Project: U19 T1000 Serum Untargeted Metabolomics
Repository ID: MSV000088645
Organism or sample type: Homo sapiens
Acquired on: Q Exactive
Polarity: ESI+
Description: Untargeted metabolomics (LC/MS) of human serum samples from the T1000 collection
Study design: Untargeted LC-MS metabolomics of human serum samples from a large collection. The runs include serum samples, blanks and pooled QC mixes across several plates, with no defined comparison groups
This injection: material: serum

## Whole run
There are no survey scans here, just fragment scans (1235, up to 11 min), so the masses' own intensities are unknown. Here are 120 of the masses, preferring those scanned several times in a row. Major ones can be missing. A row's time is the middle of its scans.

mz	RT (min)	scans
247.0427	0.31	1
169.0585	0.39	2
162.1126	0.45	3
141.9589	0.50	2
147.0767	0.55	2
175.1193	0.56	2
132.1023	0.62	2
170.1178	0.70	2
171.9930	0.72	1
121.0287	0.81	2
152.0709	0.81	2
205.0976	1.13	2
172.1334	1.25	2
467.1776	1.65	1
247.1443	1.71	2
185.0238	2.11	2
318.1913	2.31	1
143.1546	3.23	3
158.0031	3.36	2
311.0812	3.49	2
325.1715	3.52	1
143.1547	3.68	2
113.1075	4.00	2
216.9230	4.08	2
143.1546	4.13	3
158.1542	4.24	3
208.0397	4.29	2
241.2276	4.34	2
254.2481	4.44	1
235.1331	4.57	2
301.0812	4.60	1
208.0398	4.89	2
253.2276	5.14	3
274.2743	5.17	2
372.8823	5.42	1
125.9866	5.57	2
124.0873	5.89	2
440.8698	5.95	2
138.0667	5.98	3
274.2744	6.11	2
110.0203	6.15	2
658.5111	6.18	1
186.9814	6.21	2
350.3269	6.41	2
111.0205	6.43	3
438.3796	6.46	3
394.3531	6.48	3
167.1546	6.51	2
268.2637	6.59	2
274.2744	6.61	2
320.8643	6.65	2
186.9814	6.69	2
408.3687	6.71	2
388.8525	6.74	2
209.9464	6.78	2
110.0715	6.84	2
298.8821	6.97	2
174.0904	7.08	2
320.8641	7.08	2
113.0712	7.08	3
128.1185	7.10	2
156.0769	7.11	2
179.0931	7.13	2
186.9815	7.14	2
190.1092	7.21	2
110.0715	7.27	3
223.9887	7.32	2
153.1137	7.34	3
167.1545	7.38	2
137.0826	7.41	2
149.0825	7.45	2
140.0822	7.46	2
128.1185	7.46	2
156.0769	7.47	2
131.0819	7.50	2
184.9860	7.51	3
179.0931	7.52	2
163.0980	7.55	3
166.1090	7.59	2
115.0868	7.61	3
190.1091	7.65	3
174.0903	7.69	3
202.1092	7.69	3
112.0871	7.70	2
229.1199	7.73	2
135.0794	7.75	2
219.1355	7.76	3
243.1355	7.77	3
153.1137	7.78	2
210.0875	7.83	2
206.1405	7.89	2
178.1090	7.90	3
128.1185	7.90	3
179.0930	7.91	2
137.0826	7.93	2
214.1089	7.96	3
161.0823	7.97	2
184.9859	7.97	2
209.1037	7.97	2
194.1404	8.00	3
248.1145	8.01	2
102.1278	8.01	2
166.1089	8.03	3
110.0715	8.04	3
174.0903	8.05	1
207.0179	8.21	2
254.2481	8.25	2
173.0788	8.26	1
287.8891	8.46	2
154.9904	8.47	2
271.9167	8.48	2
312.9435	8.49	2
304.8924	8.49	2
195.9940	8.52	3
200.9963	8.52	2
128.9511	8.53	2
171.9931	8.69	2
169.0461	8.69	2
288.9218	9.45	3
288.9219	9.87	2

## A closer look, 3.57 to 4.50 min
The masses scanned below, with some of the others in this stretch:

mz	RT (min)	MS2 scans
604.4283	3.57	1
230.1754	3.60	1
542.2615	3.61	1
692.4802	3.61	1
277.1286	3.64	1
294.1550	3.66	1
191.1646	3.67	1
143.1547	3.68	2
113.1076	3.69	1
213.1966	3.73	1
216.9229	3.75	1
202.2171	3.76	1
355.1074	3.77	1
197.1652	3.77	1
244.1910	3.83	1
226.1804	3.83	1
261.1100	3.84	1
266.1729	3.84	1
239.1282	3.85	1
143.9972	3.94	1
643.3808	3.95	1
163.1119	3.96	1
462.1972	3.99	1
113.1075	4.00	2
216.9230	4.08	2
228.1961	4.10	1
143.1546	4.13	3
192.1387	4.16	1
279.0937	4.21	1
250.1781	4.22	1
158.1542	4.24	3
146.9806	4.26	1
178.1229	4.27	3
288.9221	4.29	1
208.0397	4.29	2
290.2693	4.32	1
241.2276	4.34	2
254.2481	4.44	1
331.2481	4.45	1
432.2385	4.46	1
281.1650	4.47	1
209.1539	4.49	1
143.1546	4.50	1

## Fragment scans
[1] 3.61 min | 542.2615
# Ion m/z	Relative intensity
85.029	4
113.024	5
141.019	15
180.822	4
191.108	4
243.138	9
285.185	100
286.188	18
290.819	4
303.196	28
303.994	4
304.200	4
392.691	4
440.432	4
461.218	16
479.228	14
Ion formula probably C26H40NO11+. Confidence 0.60.
Annotated peaks:
  85.029: C4H5O2+
  113.024: C5H5O3+
  141.019: C6H5O4+
  191.108: C12H15O2+
  243.138: C16H19O2+
  285.185: C19H25O2+
  303.196: C19H27O3+
  303.994: C9H6NO11+
  461.218: C25H33O8+
  479.228: C25H35O9+ (CH5NO2 lost)

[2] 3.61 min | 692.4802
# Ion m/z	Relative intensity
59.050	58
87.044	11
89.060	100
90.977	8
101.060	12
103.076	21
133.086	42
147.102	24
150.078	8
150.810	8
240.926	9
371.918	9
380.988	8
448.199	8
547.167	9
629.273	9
Ion C32H70NO14+, likely [M+NH4]+ of C32H66O14; structure open. Confidence 0.71. Class: Organooxygen compounds.
Annotated peaks:
  59.050: C3H7O+
  87.044: C4H7O2+
  89.060: C4H9O2+
  101.060: C5H9O2+
  103.076: C5H11O2+
  133.086: C6H13O3+
  147.102: C7H15O3+

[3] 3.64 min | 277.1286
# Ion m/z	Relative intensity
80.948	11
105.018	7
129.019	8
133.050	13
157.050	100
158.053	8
Triethyl citrate, C12H20O7, [M+H]+, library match (level 2). SMILES CCOC(=O)CC(O)(CC(=O)OCC)C(=O)OCC.
Annotated peaks:
  105.018: C3H5O4+
  129.019: C5H5O4+
  133.050: C5H9O4+
  157.050: C7H9O4+

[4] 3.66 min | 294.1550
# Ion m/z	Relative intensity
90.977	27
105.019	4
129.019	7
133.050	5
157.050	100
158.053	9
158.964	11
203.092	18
Elutes with scan 3, and the two masses fit one molecule, C12H20O7, as [M+H]+ there and [M+NH4]+ here. Likely Triethyl citrate, CCOC(=O)CC(O)(CC(=O)OCC)C(=O)OCC (C12H20O7, [M+NH4]+). Confidence 0.89. Class: Carboxylic acids and derivatives.
Annotated peaks:
  105.019: C3H5O4+
  129.019: C5H5O4+
  133.050: C5H9O4+
  157.050: C7H9O4+
  203.092: C9H15O5+ (C3H9NO2 lost)
Chance of each structure for C12H20O7 [M+NH4]+:
  Triethyl citrate, CCOC(=O)CC(O)(CC(=O)OCC)C(=O)OCC (0.89)
  none of these (0.11)

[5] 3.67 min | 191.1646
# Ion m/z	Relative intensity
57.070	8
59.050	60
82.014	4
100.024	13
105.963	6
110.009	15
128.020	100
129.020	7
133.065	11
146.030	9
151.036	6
Ion C10H23O3+, likely [M+H]+ of C10H22O3; structure open. Much of the strong signal is not assigned to this ion.

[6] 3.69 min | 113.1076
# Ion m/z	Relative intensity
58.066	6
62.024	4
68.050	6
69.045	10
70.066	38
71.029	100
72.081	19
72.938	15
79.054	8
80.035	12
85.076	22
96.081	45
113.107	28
Ion C6H13N2+, likely [M+H]+ of C6H12N2; structure open.

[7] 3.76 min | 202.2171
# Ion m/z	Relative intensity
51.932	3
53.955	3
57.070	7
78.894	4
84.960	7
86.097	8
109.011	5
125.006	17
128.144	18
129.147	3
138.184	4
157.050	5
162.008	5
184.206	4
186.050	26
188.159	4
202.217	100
The ion is C12H28NO+. A better scan would help confirm this.

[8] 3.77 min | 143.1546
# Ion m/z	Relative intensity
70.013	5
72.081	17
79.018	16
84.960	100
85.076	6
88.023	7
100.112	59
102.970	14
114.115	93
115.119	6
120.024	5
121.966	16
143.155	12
Ion C8H19N2+, likely [M+H]+ of C8H18N2; structure open. Confidence 0.75.
Annotated peaks:
  72.081: C4H10N+ (C4H9N lost)
  85.076: C4H9N2+ (C4H10 lost)
  100.112: C6H14N+ (C2H5N lost)
  143.155: C8H19N2+ (precursor)

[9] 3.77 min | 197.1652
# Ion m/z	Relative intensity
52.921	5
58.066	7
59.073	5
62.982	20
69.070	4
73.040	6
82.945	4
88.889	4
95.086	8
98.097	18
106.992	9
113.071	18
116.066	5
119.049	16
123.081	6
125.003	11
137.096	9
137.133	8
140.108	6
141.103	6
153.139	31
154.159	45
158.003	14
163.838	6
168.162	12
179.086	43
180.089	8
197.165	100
Ion formula probably C11H21N2O+. Confidence 0.70.
Annotated peaks:
  58.066: C3H8N+
  69.070: C5H9+
  73.040: C2H5N2O+
  95.086: C7H11+
  98.097: C6H12N+ (C5H9NO lost)
  113.071: C5H9N2O+ (C6H12 lost)
  123.081: C8H11O+ (C3H10N2 lost)
  137.096: C9H13O+ (C2H8N2 lost)
  137.133: C10H17+ (CH4N2O lost)
  140.108: C8H14NO+ (C3H7N lost)
  141.103: C7H13N2O+ (C4H8 lost)
  153.139: C9H17N2+ (C2H4O lost)
  154.159: C10H20N+ (HNCO lost)
  197.165: C11H21N2O+ (precursor)
Chance of each structure for C11H20N2O [M+H]+:
  CC(C)=CCCC(C)=CCNC(N)=O (in silico) (0.15)
  none of these (0.85)

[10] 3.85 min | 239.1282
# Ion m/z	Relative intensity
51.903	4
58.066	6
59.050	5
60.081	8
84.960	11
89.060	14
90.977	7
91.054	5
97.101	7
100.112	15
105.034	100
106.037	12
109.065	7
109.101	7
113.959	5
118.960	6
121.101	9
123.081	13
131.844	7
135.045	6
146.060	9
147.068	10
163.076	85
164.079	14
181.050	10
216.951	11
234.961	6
Ion C13H19O4+, likely [M+H]+ of C13H18O4; structure open. Confidence 0.89.
Annotated peaks:
  59.050: C3H7O+
  89.060: C4H9O2+
  91.054: C7H7+
  97.101: C7H13+
  105.034: C7H5O+
  109.065: C7H9O+
  109.101: C8H13+
  121.101: C9H13+
  123.081: C8H11O+
  135.045: C8H7O2+
  163.076: C10H11O2+ (C3H8O2 lost)
  181.050: C9H9O4+ (C4H10 lost)
Chance of each structure for C13H18O4 [M+H]+:
  2-[2-(2-methoxyethoxy)ethoxy]-1-phenylethanone, COCCOCCOCC(=O)c1ccccc1 (0.14)
  1-(2-hydroxypropoxy)propan-2-yl benzoate, CC(O)COCC(C)OC(=O)c1ccccc1 (0.09)
  none of these (0.77)

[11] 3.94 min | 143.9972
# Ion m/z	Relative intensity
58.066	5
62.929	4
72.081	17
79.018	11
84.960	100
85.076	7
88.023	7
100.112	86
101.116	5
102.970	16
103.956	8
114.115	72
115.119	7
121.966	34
Small ions: 79.018 C5H3O+.

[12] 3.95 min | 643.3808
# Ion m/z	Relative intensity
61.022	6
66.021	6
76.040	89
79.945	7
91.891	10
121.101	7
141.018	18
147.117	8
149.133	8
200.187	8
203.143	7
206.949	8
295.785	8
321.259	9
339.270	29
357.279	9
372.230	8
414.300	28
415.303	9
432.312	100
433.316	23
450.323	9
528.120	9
Tentatively Glycochenodeoxycholic acid 3-glucuronide, CC(CCC(=O)NCC(=O)O)C1CCC2C3C(O)CC4CC(OC5OC(C(=O)O)C(O)C(O)C5O)CCC4(C)C3CCC12C or a related isomer (C32H51NO11, [M+NH4]+). Confidence 0.52. Class: Steroids and steroid derivatives.
Annotated peaks:
  76.040: C2H6NO2+
  121.101: C9H13+
  141.018: C6H5O4+
  147.117: C11H15+
  149.133: C11H17+
  203.143: C14H19O+
  321.259: C24H33+
  339.270: C24H35O+
  357.279: C24H37O2+
  414.300: C26H40NO3+
  432.312: C26H42NO4+
  450.323: C26H44NO5+
Chance of each structure for C32H51NO11 [M+NH4]+:
  Glycochenodeoxycholic acid 3-glucuronide, CC(CCC(=O)NCC(=O)O)C1CCC2C3C(O)CC4CC(OC5OC(C(=O)O)C(O)C(O)C5O)CCC4(C)C3CCC12C (0.33)
  none of these (0.67)

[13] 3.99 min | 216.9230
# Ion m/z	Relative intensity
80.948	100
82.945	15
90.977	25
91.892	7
Probably not a sample metabolite as such: salt cluster ion, C2O2ClF3Na3+. Confidence 0.97.

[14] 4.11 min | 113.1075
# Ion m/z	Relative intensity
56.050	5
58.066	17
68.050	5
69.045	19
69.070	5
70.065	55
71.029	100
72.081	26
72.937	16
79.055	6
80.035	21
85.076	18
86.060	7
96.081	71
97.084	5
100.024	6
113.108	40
Ion C6H13N2+, likely [M+H]+ of C6H12N2; structure open. Confidence 0.90.
Annotated peaks:
  56.050: C3H6N+ (C3H7N lost)
  58.066: C3H8N+ (C3H5N lost)
  68.050: C4H6N+ (C2H7N lost)
  69.045: C3H5N2+ (C3H8 lost)
  69.070: C5H9+ (CH4N2 lost)
  70.065: C4H8N+ (C2H5N lost)
  72.081: C4H10N+ (C2H3N lost)
  85.076: C4H9N2+ (C2H4 lost)
  96.081: C6H10N+ (NH3 lost)
  113.108: C6H13N2+ (precursor)

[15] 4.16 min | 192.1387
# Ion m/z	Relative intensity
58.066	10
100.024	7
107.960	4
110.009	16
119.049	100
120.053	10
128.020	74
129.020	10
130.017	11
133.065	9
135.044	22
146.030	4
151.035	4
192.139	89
The ion is C12H18NO+.

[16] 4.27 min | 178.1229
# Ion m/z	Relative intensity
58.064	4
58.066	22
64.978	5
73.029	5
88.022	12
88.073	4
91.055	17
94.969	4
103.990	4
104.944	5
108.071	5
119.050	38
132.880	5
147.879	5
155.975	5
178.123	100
The ion is C11H16NO+. A better scan would help confirm this. Confidence 0.98.
Annotated peaks:
  58.064: C3H8N+
  58.066: C3H8N+
  91.055: C7H7+ (C4H9NO lost)
  119.050: C8H7O+ (C3H9N lost)
  178.123: C11H16NO+ (precursor)
Chance of each structure for C11H16NO [M]+:
  trimethyl(phenacyl)azanium, C[N+](C)(C)CC(=O)c1ccccc1 (0.36)
  (2-formylphenyl)methyl-trimethylazanium, C[N+](C)(C)Cc1ccccc1C=O (0.13)
  (3-formylphenyl)methyl-trimethylazanium, C[N+](C)(C)Cc1cccc(C=O)c1 (0.09)
  (4-formylphenyl)methyl-trimethylazanium, C[N+](C)(C)Cc1ccc(C=O)cc1 (0.03)
  none of these (0.39)

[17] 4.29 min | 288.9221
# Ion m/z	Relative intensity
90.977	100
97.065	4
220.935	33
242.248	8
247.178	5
Likely inorganic or metal-containing ion. Confidence 0.80.

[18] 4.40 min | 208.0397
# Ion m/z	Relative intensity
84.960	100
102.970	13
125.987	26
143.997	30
Probably not a sample metabolite as such: calcium adduct ion, CaC7H10N3O2+. Confidence 0.80.

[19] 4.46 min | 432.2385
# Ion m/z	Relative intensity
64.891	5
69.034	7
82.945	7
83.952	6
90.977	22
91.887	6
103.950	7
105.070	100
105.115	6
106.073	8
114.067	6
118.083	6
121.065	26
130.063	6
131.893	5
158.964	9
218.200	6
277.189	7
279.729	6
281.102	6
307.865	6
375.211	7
Ion C24H34NO6+, likely [M+NH4]+ of C24H30O6; structure open. Confidence 0.72.
Annotated peaks:
  69.034: C4H5O+
  105.070: C8H9+
  121.065: C8H9O+
  281.102: C14H17O6+
Chance of each structure for C24H30O6 [M+NH4]+:
  Cc1ccc(C2OC3COC(c4ccc(C(C)C)cc4)OC3C(C(O)CO)O2)cc1 (in silico) (0.09)
  Cc1ccc(C2OCC3OC(c4ccc(C(C)C)cc4)OC(C(O)CO)C3O2)cc1 (in silico) (0.03)
  none of these (0.88)

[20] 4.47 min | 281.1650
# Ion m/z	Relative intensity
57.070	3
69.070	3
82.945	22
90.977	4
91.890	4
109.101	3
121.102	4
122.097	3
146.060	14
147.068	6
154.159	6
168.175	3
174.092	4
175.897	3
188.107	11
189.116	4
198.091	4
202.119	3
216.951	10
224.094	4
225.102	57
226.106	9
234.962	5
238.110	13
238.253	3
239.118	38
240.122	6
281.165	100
Ion formula probably C18H21N2O+. Confidence 0.73.
Annotated peaks:
  57.070: C4H9+
  69.070: C5H9+
  109.101: C8H13+
  121.102: C9H13+
  122.097: C8H12N+
  146.060: C9H8NO+
  147.068: C9H9NO+•
  174.092: C11H12NO+
  188.107: C12H14NO+ (C6H7N lost)
  198.091: C13H12NO+ (C5H9N lost)
  225.102: C14H13N2O+ (C4H8 lost)
  238.110: C15H14N2O+•
  239.118: C15H15N2O+ (C3H6 lost)
  281.165: C18H21N2O+ (precursor)

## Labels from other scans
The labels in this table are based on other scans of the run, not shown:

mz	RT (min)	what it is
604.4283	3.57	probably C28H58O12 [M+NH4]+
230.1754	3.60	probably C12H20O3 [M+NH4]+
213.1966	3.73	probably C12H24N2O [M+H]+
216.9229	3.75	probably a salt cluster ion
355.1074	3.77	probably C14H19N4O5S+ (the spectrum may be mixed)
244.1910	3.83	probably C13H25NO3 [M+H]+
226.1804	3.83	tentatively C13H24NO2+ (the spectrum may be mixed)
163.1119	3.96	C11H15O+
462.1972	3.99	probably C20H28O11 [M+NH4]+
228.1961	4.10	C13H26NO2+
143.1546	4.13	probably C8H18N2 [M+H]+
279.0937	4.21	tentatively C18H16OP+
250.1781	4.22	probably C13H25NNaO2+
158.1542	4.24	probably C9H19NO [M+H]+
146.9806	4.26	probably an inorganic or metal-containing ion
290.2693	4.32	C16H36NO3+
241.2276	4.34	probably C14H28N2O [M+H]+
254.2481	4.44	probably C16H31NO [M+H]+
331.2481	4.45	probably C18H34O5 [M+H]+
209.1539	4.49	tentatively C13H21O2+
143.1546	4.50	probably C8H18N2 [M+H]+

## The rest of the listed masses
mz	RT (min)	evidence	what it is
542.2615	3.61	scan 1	tentatively C26H40NO11+
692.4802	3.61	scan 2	probably C32H66O14 [M+NH4]+
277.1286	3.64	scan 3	putatively Triethyl citrate, C12H20O7 [M+H]+, usually a lab contaminant
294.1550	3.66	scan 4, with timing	probably [M+NH4]+ of the molecule that gives 277.1286 (putatively Triethyl citrate), usually a lab contaminant
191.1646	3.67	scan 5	probably C10H22O3 [M+H]+ (the spectrum may be mixed)
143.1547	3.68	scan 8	probably C8H18N2 [M+H]+
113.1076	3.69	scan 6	probably C6H12N2 [M+H]+
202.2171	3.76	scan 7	probably C12H28NO+
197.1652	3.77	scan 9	tentatively C11H21N2O+
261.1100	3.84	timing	probably [M+Na]+ of the molecule that gives 239.1282 (C13H18O4)
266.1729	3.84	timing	probably [M+Na]+ of the molecule that gives 244.1910 (C13H25NO3)
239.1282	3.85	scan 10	probably C13H18O4 [M+H]+
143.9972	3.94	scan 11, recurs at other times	not assigned (perhaps background, or a peak's tail)
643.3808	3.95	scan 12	tentatively Glycochenodeoxycholic acid 3-glucuronide or an isomer, C32H51NO11 [M+NH4]+
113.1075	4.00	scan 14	probably C6H12N2 [M+H]+
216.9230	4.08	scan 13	probably a salt cluster ion
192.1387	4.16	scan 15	probably C12H18NO+
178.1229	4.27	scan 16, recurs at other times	probably C11H16NO+ (perhaps background, or a peak's tail)
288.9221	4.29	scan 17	probably an inorganic or metal-containing ion
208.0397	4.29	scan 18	probably a calcium adduct ion
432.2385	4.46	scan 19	probably C24H30O6 [M+NH4]+
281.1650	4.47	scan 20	tentatively C18H21N2O+

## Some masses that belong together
- At 3.64 min, 2 masses probably come from one molecule, putatively Triethyl citrate (C12H20O7), usually a lab contaminant: 277.1286 [M+H]+ and 294.1550 [M+NH4]+.
- At 3.83 min, 2 masses probably come from one molecule, C13H25NO3: 244.1910 [M+H]+ and 266.1729 [M+Na]+.
- At 3.85 min, 2 masses probably come from one molecule, C13H18O4: 239.1282 [M+H]+ and 261.1100 [M+Na]+.